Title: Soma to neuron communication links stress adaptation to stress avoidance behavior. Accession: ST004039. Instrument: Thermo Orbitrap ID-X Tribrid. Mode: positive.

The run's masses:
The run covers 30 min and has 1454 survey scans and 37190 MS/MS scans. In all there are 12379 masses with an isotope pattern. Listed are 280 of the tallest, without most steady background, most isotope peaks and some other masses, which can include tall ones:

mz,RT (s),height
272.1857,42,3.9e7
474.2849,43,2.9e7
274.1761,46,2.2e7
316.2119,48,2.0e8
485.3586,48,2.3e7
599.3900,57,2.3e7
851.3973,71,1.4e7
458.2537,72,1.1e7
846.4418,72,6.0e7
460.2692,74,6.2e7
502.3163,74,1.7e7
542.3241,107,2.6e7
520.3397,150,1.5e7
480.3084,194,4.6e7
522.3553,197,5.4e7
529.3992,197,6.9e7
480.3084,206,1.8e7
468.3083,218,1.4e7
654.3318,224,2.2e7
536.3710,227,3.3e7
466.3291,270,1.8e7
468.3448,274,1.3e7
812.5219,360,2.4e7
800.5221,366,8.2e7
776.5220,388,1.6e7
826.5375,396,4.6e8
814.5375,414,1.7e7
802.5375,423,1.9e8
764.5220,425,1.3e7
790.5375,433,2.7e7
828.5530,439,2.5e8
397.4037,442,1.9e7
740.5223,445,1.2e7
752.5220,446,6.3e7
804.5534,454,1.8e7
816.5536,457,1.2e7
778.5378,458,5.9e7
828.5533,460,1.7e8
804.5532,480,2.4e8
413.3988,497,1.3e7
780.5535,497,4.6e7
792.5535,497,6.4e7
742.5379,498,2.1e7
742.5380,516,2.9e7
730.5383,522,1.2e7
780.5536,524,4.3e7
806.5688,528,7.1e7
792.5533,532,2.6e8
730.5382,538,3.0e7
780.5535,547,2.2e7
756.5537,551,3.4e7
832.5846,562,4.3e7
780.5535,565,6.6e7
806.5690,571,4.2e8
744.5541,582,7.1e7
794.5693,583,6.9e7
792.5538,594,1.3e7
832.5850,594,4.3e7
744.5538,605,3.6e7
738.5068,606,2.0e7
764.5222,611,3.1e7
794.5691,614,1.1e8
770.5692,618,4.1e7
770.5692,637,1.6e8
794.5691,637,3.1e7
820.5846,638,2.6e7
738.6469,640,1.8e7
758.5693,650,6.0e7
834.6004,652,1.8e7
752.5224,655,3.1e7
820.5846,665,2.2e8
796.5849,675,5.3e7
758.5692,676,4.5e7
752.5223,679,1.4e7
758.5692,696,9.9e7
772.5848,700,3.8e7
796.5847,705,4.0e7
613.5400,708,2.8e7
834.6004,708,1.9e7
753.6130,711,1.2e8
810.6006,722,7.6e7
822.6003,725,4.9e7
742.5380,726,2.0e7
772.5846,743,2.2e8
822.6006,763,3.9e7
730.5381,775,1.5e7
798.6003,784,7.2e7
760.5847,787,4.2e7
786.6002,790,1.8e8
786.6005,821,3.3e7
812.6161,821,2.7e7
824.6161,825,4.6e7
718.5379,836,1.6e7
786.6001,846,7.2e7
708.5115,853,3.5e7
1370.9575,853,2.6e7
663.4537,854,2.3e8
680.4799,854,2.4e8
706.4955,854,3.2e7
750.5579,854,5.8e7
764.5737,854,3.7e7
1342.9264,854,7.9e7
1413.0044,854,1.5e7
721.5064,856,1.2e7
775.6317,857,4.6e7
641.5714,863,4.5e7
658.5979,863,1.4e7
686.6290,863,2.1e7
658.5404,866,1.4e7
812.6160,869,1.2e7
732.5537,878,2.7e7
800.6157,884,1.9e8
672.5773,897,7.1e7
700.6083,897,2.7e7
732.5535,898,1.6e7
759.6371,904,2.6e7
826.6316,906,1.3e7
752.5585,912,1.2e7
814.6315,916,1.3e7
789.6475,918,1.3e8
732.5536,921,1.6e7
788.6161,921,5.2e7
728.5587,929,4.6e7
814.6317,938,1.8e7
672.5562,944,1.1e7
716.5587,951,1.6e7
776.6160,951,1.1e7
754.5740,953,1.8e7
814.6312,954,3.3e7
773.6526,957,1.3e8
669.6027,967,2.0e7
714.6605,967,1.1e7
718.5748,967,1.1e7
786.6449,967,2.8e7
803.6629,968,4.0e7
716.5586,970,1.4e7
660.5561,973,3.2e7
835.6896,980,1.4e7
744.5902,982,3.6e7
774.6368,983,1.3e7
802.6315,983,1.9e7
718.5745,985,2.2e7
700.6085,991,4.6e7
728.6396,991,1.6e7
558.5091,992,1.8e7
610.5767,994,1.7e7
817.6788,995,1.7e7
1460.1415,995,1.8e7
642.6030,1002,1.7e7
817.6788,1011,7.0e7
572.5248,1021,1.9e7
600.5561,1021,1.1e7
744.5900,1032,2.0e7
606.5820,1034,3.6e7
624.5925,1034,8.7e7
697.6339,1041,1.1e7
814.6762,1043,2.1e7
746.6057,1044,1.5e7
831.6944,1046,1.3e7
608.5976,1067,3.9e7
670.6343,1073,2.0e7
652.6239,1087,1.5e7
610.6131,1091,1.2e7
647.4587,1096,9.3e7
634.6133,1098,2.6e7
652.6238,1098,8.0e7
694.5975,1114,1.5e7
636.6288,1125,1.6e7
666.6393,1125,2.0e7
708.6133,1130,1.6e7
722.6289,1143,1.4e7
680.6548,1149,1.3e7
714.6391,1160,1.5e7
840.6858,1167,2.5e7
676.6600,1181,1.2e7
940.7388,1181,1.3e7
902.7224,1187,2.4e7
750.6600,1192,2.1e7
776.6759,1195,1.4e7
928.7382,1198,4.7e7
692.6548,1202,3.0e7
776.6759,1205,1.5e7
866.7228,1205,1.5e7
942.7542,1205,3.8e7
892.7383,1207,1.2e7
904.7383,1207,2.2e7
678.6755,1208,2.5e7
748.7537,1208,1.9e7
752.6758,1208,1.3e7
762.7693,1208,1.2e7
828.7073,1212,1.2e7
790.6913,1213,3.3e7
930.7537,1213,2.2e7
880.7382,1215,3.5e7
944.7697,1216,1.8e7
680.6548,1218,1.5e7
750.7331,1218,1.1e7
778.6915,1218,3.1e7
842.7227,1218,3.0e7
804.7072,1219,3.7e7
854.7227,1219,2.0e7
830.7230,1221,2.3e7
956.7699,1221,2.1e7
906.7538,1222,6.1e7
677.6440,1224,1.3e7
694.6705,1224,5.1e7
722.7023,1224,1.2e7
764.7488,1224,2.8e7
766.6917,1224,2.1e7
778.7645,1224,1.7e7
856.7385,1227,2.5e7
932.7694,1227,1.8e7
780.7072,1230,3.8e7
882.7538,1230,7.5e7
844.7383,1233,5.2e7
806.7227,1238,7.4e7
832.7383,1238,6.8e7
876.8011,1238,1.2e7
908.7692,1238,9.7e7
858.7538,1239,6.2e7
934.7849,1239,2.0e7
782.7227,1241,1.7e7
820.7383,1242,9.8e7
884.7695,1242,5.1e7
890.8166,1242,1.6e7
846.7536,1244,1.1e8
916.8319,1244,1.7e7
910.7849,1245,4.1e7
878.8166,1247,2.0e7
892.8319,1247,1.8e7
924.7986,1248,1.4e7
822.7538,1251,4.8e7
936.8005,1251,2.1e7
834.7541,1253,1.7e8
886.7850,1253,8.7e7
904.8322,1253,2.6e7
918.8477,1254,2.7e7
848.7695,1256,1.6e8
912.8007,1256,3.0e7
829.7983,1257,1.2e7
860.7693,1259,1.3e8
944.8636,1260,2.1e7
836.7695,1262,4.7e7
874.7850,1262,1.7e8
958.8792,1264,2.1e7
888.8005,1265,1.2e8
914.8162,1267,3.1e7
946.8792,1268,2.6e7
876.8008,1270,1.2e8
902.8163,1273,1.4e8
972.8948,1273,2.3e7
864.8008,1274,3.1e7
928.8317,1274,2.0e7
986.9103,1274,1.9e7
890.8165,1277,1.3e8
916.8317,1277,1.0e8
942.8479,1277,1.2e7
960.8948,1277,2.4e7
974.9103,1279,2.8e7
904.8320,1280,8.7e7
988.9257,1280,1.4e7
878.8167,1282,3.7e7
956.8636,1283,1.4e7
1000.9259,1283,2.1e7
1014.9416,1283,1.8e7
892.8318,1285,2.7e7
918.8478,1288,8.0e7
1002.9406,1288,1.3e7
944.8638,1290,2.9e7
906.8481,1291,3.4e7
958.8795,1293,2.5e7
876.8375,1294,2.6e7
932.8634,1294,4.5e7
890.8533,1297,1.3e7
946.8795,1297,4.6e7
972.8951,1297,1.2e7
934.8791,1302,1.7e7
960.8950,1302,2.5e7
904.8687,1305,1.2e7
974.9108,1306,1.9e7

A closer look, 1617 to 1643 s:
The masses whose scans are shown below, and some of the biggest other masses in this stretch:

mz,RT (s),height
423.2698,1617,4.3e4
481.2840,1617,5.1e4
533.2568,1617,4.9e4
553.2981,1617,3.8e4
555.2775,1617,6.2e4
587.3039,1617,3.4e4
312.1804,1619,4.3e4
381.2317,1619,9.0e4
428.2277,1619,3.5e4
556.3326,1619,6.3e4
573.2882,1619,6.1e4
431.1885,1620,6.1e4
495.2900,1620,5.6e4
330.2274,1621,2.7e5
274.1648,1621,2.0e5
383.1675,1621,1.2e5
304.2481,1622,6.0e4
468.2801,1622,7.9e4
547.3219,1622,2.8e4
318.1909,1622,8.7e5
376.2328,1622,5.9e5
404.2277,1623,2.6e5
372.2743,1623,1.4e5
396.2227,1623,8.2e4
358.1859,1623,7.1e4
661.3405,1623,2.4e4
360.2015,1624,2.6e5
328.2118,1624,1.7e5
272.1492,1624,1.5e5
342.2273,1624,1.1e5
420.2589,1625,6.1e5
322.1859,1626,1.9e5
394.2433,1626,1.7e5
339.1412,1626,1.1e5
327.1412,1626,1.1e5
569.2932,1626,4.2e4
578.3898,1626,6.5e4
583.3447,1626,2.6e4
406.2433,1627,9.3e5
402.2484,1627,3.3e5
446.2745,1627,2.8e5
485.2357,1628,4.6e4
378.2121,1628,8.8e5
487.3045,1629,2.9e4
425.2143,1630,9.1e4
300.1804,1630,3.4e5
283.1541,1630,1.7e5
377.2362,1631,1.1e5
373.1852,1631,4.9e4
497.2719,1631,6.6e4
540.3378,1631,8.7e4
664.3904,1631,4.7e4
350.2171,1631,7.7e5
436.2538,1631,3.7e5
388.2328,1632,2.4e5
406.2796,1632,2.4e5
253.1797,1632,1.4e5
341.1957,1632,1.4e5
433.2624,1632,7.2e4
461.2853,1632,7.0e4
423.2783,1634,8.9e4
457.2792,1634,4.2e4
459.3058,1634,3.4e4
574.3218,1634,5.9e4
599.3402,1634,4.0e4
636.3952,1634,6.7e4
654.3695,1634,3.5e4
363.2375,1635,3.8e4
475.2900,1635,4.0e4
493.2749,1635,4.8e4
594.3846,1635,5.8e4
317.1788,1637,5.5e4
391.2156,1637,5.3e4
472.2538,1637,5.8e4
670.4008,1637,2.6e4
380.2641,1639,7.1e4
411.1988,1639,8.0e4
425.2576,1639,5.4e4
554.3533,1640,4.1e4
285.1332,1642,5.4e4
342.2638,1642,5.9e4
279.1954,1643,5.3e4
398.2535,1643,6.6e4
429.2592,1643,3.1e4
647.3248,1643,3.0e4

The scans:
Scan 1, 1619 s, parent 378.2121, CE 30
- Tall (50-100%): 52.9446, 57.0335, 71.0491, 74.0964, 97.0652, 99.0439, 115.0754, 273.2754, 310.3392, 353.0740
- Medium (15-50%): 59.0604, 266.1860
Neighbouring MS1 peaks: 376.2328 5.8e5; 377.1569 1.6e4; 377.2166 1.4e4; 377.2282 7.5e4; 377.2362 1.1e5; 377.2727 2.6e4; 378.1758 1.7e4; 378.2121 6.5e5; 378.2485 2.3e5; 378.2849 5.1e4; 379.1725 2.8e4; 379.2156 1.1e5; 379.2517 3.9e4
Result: Best ion formula, uncertain: C17H32NO8+. A better scan would help confirm this.
Peaks:
- 57.0335 C3H5O+
- 71.0491 C4H7O+
- 97.0652 C6H9O+
- 99.0439 C5H7O2+
- 115.0754 C6H11O2+

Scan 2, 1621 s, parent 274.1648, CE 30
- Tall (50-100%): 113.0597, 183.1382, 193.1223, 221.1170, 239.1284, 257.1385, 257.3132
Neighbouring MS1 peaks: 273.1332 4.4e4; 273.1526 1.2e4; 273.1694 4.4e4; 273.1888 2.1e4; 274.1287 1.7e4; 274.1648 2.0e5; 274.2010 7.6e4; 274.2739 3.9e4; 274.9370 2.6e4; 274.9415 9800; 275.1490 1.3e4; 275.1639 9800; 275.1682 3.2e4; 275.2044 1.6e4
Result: Likely formula C13H20O5 ([M+NH4]+, ion C13H24NO5+).
Peaks:
- 113.0597 C6H9O2+ (loss of C7H15NO3)
- 183.1382 C11H19O2+ (loss of C2H5NO3)
- 193.1223 C12H17O2+
- 221.1170 C13H17O3+ (loss of 2 H2O + NH3)
- 239.1284 C13H19O4+ (loss of H2O + NH3)
- 257.1385 C13H21O5+ (loss of NH3)

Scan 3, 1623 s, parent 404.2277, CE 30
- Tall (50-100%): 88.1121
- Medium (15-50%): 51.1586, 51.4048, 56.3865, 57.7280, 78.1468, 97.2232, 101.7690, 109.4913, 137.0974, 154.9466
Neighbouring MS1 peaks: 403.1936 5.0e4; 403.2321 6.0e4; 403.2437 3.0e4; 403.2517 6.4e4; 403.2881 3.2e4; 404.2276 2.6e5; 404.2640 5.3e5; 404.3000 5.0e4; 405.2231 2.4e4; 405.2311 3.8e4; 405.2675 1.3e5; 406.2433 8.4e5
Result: Best ion formula, uncertain: C19H34NO8+. This ion alone may not settle the call. Much of the strong signal is not assigned to this ion. The spectrum may be mixed.

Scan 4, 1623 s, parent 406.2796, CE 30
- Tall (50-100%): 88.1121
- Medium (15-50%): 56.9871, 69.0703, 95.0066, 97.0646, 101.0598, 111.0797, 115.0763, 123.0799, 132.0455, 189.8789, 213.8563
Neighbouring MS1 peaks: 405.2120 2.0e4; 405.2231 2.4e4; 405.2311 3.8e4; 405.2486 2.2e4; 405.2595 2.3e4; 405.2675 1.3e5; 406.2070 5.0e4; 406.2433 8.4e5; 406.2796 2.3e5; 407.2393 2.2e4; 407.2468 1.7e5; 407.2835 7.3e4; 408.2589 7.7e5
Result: Best ion formula, uncertain: C20H40NO7+. A better scan would help confirm this. The spectrum may be mixed.
Peaks:
- 69.0703 C5H9+
- 88.1121 C5H14N+
- 97.0646 C6H9O+
- 101.0598 C5H9O2+
- 111.0797 C7H11O+
- 123.0799 C8H11O+

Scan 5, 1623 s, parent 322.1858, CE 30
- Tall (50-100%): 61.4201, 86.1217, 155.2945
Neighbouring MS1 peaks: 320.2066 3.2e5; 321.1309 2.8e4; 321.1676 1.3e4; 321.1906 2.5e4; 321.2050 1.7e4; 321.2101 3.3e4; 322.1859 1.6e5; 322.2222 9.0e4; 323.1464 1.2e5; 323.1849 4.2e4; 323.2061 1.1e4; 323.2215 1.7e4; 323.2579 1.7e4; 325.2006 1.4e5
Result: Best ion formula, uncertain: C14H28NO7+. A better scan would help confirm this. Much of the strong signal is not assigned to this ion.

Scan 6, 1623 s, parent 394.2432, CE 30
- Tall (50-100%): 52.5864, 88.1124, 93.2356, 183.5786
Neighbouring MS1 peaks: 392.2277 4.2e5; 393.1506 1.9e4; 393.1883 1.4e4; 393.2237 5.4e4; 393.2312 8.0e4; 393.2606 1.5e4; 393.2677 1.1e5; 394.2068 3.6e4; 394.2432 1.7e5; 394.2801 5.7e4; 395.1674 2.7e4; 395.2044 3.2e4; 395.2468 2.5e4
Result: Best ion formula, uncertain: C18H36NO8+. This ion alone may not settle the call. Much of the strong signal is not assigned to this ion.

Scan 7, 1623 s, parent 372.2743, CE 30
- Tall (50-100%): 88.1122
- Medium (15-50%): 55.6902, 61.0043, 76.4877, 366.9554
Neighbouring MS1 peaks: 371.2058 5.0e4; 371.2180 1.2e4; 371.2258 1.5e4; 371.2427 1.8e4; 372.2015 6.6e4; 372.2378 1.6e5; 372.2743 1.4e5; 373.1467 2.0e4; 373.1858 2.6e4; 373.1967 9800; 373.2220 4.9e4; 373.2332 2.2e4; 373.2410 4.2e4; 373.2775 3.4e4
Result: Best ion formula, uncertain: C20H38NO5+. Much of the strong signal is not assigned to this ion. The spectrum may be mixed.

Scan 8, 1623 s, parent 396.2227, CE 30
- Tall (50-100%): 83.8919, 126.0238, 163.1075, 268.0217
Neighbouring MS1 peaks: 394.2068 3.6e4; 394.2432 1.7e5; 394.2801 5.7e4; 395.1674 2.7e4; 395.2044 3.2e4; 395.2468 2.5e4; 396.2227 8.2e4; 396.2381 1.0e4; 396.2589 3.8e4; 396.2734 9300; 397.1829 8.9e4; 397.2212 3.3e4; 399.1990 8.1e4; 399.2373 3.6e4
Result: Best ion formula, uncertain: C17H34NO9+. This ion alone may not settle the call. Much of the strong signal is not assigned to this ion.

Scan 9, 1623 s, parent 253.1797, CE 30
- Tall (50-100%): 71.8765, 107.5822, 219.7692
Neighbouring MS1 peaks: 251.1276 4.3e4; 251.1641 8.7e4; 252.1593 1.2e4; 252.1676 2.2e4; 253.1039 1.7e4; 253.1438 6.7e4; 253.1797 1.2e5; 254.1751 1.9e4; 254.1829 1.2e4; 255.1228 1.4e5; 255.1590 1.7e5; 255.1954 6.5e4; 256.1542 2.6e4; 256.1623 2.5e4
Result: Ion formula C15H25O3+; adduct and structure open. A better scan would help confirm this. Much of the strong signal is not assigned to this ion.

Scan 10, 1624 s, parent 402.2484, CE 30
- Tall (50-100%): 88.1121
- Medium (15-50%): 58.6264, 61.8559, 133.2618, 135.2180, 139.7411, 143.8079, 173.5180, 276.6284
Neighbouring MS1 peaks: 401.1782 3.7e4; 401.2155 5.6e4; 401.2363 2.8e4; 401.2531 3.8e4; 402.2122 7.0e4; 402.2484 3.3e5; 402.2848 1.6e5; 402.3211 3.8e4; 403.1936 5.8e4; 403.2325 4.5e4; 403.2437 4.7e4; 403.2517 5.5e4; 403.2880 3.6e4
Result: Best ion formula, uncertain: C20H36NO7+. This ion alone may not settle the call. Much of the strong signal is not assigned to this ion.

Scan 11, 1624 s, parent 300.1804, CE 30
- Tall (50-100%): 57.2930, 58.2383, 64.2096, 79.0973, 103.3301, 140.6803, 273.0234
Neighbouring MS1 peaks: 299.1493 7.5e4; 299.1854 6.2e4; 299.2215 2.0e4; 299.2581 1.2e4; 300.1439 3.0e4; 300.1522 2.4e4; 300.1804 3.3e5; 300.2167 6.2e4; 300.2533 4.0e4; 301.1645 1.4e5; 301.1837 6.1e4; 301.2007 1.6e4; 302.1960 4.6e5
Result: Ion formula C15H26NO5+; adduct and structure open. A better scan would help confirm this. Much of the strong signal is not assigned to this ion.

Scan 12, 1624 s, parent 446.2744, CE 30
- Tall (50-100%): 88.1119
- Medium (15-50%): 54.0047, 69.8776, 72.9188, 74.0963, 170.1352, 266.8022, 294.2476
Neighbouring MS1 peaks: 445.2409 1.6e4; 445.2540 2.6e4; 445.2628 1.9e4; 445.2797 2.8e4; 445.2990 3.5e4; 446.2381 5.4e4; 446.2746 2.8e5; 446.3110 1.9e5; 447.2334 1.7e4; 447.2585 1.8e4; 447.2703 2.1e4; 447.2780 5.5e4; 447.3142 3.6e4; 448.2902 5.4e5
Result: Best ion formula, uncertain: C22H40NO8+. This ion alone may not settle the call.

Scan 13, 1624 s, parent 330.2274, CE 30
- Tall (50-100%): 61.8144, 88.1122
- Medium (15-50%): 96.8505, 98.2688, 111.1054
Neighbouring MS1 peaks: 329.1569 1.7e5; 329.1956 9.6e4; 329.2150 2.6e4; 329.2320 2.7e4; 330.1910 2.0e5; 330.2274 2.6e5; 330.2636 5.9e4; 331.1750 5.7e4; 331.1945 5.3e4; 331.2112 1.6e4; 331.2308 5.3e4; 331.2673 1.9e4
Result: Best ion formula, uncertain: C17H32NO5+. A better scan would help confirm this. The spectrum may be mixed.

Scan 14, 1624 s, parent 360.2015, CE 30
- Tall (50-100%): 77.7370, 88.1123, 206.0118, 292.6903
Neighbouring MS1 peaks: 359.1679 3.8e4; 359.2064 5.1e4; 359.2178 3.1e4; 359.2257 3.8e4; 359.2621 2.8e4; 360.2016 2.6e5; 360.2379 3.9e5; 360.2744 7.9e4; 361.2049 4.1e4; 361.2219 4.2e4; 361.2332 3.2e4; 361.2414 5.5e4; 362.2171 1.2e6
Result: Best ion formula, uncertain: C17H30NO7+. A better scan would help confirm this. Much of the strong signal is not assigned to this ion. The spectrum may be mixed.

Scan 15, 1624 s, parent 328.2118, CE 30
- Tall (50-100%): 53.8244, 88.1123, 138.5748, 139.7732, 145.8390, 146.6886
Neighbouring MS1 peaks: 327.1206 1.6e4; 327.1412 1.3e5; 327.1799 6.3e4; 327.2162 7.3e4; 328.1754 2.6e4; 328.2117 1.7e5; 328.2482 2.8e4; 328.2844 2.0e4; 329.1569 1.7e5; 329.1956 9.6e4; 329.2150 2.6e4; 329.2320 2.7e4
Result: Best ion formula, uncertain: C17H30NO5+. A better scan would help confirm this. Much of the strong signal is not assigned to this ion.

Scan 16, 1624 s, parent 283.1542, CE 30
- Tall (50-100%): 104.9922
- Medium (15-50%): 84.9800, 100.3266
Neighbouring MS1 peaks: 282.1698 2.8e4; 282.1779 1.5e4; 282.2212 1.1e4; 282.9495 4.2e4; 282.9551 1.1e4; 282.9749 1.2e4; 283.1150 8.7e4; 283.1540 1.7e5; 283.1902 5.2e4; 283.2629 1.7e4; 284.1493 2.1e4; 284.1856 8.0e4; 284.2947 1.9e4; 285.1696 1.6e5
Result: Best ion formula, uncertain: C15H23O5+. This ion alone may not settle the call. Much of the strong signal is not assigned to this ion. The spectrum may be mixed.

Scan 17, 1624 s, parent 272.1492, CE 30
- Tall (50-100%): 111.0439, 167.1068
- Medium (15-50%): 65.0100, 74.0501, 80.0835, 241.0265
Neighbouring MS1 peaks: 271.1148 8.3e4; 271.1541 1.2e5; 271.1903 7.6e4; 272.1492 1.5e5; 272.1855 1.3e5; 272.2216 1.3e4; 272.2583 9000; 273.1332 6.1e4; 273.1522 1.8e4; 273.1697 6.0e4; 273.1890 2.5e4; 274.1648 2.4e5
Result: Best ion formula, uncertain: C13H22NO5+. The spectrum may be mixed.
Peaks:
- 111.0439 C6H7O2+ (loss of C7H15NO3)
- 167.1068 C10H15O2+ (loss of C3H7NO3)

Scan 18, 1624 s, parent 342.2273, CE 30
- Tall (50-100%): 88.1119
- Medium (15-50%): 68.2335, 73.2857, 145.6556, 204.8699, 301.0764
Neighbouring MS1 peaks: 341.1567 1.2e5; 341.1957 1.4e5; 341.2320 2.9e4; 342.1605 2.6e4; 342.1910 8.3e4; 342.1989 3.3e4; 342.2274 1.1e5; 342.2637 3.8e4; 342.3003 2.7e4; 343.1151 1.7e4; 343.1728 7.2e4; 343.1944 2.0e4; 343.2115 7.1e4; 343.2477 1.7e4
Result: Best ion formula, uncertain: C18H32NO5+. A better scan would help confirm this. Much of the strong signal is not assigned to this ion. The spectrum may be mixed.

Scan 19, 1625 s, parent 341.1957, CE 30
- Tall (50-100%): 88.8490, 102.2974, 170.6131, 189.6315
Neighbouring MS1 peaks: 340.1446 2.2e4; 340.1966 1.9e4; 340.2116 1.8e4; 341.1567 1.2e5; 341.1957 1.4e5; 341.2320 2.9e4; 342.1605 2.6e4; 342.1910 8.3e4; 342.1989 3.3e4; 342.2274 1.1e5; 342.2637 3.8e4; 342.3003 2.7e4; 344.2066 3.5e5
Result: Best ion formula, uncertain: C18H29O6+. This ion alone may not settle the call. Much of the strong signal is not assigned to this ion. The spectrum may be mixed.

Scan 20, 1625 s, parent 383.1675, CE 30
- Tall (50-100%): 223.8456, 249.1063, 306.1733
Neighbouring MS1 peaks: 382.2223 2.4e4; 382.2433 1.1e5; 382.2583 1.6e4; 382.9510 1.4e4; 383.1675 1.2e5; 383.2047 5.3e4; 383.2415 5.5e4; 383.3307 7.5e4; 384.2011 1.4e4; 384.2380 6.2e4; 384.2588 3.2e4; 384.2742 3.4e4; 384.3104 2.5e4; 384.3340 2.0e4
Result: Ion formula C17H28NaO8+; adduct and structure open. This ion alone may not settle the call. The spectrum may be mixed.

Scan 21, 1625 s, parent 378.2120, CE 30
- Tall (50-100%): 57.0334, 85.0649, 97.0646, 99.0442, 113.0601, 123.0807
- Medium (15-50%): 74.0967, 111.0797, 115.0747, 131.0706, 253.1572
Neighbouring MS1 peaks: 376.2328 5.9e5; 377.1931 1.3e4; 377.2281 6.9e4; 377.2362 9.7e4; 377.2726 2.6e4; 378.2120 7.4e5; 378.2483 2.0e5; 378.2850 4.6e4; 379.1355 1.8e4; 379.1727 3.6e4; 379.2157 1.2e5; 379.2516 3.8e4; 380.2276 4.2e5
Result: Ion formula C17H32NO8+; adduct and structure open.
Peaks:
- 57.0334 C3H5O+
- 85.0649 C5H9O+
- 97.0646 C6H9O+
- 99.0442 C5H7O2+
- 111.0797 C7H11O+
- 113.0601 C6H9O2+
- 115.0747 C6H11O2+
- 123.0807 C8H11O+
- 131.0706 C6H11O3+

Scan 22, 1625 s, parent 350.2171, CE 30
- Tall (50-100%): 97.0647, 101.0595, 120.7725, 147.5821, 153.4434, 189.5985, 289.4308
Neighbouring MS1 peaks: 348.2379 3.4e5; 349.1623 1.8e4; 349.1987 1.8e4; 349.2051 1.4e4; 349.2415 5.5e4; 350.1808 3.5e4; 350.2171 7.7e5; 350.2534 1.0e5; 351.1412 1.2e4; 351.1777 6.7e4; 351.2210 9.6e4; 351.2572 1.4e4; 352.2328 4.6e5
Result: Ion formula C16H32NO7+; adduct and structure open. Much of the strong signal is not assigned to this ion.

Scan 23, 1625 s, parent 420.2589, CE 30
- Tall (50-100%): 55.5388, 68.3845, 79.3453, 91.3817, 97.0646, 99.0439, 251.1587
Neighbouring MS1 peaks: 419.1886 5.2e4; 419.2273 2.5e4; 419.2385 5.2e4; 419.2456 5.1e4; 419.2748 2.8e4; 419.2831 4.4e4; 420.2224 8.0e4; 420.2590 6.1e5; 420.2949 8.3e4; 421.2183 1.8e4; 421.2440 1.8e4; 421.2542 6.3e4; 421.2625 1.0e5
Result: Best ion formula, uncertain: C20H38NO8+. A better scan would help confirm this. Much of the strong signal is not assigned to this ion.

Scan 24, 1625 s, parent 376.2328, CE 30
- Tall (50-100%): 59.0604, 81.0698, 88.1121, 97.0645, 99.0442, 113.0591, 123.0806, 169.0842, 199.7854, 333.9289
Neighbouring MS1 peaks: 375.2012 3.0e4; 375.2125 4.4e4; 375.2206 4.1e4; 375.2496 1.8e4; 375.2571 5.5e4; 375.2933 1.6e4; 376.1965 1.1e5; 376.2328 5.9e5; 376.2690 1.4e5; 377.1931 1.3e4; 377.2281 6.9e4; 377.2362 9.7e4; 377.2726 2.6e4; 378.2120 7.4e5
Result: Best ion formula, uncertain: C18H34NO7+.
Peaks:
- 81.0698 C6H9+
- 88.1121 C5H14N+
- 97.0645 C6H9O+
- 99.0442 C5H7O2+
- 113.0591 C6H9O2+
- 123.0806 C8H11O+

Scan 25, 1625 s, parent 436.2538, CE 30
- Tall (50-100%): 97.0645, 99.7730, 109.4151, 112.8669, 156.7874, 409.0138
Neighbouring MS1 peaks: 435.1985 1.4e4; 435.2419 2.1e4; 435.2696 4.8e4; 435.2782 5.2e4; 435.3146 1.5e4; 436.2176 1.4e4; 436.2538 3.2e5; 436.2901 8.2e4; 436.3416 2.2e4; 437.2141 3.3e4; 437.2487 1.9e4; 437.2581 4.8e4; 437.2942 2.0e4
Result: Best ion formula, uncertain: C20H38NO9+. A better scan would help confirm this. Much of the strong signal is not assigned to this ion.

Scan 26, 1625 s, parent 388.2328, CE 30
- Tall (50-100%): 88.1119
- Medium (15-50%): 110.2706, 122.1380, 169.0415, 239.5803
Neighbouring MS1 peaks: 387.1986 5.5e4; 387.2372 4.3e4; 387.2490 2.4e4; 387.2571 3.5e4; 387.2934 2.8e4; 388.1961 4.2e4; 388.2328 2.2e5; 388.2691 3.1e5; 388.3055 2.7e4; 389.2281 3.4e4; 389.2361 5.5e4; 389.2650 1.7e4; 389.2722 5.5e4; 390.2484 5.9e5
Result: Best ion formula, uncertain: C19H34NO7+. A better scan would help confirm this. The spectrum may be mixed.
Peaks:
- 88.1119 C5H14N+

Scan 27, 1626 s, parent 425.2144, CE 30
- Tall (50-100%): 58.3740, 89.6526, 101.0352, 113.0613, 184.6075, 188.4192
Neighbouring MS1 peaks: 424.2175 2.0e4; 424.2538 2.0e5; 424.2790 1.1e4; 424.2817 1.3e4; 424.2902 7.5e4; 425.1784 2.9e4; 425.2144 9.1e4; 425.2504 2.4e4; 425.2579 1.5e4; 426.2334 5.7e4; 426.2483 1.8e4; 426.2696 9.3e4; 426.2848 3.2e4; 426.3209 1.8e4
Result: Best ion formula, uncertain: C20H34NaO8+. This ion alone may not settle the call. Much of the strong signal is not assigned to this ion.

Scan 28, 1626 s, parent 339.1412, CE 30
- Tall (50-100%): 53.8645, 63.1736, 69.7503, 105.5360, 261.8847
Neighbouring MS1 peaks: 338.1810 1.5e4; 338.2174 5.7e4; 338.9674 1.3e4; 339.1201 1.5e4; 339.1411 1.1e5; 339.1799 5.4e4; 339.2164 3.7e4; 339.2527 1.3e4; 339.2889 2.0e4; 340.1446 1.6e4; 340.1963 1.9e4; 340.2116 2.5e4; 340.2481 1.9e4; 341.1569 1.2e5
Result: Ion formula C15H24NaO7+; adduct and structure open. This ion alone may not settle the call. Much of the strong signal is not assigned to this ion. The spectrum may be mixed.

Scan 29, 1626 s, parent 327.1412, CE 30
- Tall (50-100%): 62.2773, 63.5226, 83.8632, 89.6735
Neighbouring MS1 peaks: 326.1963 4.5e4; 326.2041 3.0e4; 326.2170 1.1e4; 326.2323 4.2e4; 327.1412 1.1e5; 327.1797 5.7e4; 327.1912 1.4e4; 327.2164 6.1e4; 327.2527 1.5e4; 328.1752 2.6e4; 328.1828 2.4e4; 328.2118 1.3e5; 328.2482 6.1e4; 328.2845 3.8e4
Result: Best ion formula, uncertain: C14H24NaO7+. This ion alone may not settle the call. Much of the strong signal is not assigned to this ion. The spectrum may be mixed.

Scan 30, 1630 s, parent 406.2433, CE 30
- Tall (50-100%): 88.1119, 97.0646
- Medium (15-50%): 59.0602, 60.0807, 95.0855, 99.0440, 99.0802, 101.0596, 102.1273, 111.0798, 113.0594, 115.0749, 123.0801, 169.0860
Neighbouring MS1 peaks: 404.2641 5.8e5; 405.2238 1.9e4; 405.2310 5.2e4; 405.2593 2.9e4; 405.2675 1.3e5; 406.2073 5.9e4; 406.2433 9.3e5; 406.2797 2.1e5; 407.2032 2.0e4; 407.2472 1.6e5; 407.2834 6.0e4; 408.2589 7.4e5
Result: Best ion formula, uncertain: C19H36NO8+.
Peaks:
- 95.0855 C7H11+
- 97.0646 C6H9O+
- 99.0440 C5H7O2+
- 99.0802 C6H11O+
- 101.0596 C5H9O2+
- 111.0798 C7H11O+
- 113.0594 C6H9O2+
- 115.0749 C6H11O2+
- 123.0801 C8H11O+
- 169.0860 C9H13O3+

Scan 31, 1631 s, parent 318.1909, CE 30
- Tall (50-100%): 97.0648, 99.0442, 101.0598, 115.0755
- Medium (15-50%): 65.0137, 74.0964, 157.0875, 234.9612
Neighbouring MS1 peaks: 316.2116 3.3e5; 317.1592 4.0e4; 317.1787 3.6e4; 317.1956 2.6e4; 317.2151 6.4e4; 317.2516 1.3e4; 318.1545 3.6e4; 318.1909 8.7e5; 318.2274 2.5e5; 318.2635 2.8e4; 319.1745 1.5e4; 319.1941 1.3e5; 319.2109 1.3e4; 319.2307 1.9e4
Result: Best ion formula, uncertain: C15H28NO6+.
Peaks:
- 97.0648 C6H9O+
- 99.0442 C5H7O2+
- 101.0598 C5H9O2+
- 115.0755 C6H11O2+
- 157.0875 C11H11N+•

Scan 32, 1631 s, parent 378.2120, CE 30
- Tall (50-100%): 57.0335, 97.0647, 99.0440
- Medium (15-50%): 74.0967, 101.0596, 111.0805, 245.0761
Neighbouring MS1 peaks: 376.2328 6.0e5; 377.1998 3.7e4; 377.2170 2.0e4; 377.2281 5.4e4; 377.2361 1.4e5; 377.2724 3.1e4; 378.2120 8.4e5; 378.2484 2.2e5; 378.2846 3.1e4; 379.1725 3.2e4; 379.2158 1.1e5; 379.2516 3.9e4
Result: Ion formula C17H32NO8+; adduct and structure open.
Peaks:
- 57.0335 C3H5O+
- 97.0647 C6H9O+
- 99.0440 C5H7O2+
- 101.0596 C5H9O2+
- 111.0805 C7H11O+

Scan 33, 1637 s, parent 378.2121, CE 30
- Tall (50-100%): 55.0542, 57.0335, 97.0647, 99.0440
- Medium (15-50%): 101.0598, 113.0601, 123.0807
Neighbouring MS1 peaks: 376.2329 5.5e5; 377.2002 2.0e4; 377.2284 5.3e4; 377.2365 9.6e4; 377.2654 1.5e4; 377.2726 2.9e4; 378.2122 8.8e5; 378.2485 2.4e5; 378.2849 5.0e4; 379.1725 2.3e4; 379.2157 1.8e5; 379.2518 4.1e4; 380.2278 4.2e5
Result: Likely formula C17H28O8 ([M+NH4]+, ion C17H32NO8+).
Peaks:
- 55.0542 C4H7+
- 57.0335 C3H5O+
- 97.0647 C6H9O+
- 99.0440 C5H7O2+
- 101.0598 C5H9O2+
- 113.0601 C6H9O2+
- 123.0807 C8H11O+
Structure candidates for C17H28O8 [M+NH4]+, most likely first:
- C(OCC(COCC1CO1)(COCC1CO1)COCC1CO1)C1CO1 0.21
- CCC(=O)OCC(COC(=O)CC)(COC(=O)CC)COC(=O)CC 0.05
- something else 0.74

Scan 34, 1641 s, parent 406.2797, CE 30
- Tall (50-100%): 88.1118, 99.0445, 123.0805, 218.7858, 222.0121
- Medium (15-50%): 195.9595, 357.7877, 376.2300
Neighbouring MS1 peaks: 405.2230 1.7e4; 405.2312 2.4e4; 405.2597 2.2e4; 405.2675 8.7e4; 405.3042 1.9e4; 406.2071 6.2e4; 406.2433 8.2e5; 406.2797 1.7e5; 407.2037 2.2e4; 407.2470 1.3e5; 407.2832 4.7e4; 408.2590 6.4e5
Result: Best ion formula, uncertain: C20H40NO7+. A better scan would help confirm this. The spectrum may be mixed.

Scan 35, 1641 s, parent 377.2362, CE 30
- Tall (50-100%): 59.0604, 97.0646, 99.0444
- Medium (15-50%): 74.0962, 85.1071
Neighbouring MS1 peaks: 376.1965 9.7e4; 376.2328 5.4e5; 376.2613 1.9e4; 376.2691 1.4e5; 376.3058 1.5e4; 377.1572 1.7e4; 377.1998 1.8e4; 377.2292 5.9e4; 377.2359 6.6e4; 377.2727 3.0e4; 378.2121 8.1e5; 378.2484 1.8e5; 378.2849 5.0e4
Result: Best ion formula, uncertain: C18H34NO7+. The selected precursor is its M+1 isotope peak. The spectrum may be mixed.

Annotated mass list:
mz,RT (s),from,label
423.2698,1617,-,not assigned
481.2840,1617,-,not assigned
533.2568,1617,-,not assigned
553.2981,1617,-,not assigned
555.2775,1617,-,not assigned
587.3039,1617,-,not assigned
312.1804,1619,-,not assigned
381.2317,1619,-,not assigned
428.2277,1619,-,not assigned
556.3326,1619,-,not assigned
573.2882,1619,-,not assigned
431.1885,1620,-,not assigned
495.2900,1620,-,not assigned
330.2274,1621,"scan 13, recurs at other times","tentatively C17H32NO5+ (the spectrum may be mixed) (perhaps background, or a peak's tail)"
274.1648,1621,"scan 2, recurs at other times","probably C13H20O5 [M+NH4]+ (perhaps background, or a peak's tail)"
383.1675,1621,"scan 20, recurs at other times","probably C17H28NaO8+ (the spectrum may be mixed) (perhaps background, or a peak's tail)"
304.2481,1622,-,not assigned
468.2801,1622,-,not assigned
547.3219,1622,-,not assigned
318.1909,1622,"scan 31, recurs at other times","tentatively C15H28NO6+ (perhaps background, or a peak's tail)"
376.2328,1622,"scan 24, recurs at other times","tentatively C18H34NO7+ (perhaps background, or a peak's tail)"
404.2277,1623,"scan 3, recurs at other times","tentatively C19H34NO8+ (the spectrum may be mixed) (perhaps background, or a peak's tail)"
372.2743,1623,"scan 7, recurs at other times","tentatively C20H38NO5+ (the spectrum may be mixed) (perhaps background, or a peak's tail)"
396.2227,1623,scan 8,tentatively C17H34NO9+ (the spectrum may be mixed)
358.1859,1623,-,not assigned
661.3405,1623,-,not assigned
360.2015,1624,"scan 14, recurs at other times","tentatively C17H30NO7+ (the spectrum may be mixed) (perhaps background, or a peak's tail)"
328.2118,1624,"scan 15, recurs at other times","tentatively C17H30NO5+ (the spectrum may be mixed) (perhaps background, or a peak's tail)"
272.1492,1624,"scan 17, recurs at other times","tentatively C13H22NO5+ (the spectrum may be mixed) (perhaps background, or a peak's tail)"
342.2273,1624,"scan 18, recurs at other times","tentatively C18H32NO5+ (the spectrum may be mixed) (perhaps background, or a peak's tail)"
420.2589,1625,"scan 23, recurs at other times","tentatively C20H38NO8+ (the spectrum may be mixed) (perhaps background, or a peak's tail)"
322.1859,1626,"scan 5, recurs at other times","tentatively C14H28NO7+ (the spectrum may be mixed) (perhaps background, or a peak's tail)"
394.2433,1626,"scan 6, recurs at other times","tentatively C18H36NO8+ (the spectrum may be mixed) (perhaps background, or a peak's tail)"
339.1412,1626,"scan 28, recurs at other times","probably C15H24NaO7+ (the spectrum may be mixed) (perhaps background, or a peak's tail)"
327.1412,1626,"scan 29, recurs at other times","tentatively C14H24NaO7+ (the spectrum may be mixed) (perhaps background, or a peak's tail)"
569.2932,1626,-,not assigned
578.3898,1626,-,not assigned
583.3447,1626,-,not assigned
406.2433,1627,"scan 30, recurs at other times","tentatively C19H36NO8+ (perhaps background, or a peak's tail)"
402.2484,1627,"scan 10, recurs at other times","tentatively C20H36NO7+ (the spectrum may be mixed) (perhaps background, or a peak's tail)"
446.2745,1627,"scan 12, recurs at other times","tentatively C22H40NO8+ (perhaps background, or a peak's tail)"
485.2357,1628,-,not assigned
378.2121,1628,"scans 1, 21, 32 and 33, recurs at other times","probably C17H28O8 [M+NH4]+ (perhaps background, or a peak's tail)"
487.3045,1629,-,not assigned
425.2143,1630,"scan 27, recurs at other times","tentatively C20H34NaO8+ (the spectrum may be mixed) (perhaps background, or a peak's tail)"
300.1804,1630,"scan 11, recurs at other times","probably C15H26NO5+ (the spectrum may be mixed) (perhaps background, or a peak's tail)"
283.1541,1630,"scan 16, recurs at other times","tentatively C15H23O5+ (the spectrum may be mixed) (perhaps background, or a peak's tail)"
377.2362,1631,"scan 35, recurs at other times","perhaps an isotope peak of C18H34NO7+ (perhaps background, or a peak's tail)"
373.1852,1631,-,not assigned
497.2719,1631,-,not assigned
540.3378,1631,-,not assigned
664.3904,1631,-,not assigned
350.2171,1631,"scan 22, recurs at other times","probably C16H32NO7+ (the spectrum may be mixed) (perhaps background, or a peak's tail)"
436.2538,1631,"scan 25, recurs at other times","tentatively C20H38NO9+ (the spectrum may be mixed) (perhaps background, or a peak's tail)"
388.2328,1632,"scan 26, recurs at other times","tentatively C19H34NO7+ (the spectrum may be mixed) (perhaps background, or a peak's tail)"
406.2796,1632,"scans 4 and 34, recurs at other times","tentatively C20H40NO7+ (the spectrum may be mixed) (perhaps background, or a peak's tail)"
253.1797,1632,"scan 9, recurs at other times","probably C15H25O3+ (the spectrum may be mixed) (perhaps background, or a peak's tail)"
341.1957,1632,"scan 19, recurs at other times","tentatively C18H29O6+ (the spectrum may be mixed) (perhaps background, or a peak's tail)"
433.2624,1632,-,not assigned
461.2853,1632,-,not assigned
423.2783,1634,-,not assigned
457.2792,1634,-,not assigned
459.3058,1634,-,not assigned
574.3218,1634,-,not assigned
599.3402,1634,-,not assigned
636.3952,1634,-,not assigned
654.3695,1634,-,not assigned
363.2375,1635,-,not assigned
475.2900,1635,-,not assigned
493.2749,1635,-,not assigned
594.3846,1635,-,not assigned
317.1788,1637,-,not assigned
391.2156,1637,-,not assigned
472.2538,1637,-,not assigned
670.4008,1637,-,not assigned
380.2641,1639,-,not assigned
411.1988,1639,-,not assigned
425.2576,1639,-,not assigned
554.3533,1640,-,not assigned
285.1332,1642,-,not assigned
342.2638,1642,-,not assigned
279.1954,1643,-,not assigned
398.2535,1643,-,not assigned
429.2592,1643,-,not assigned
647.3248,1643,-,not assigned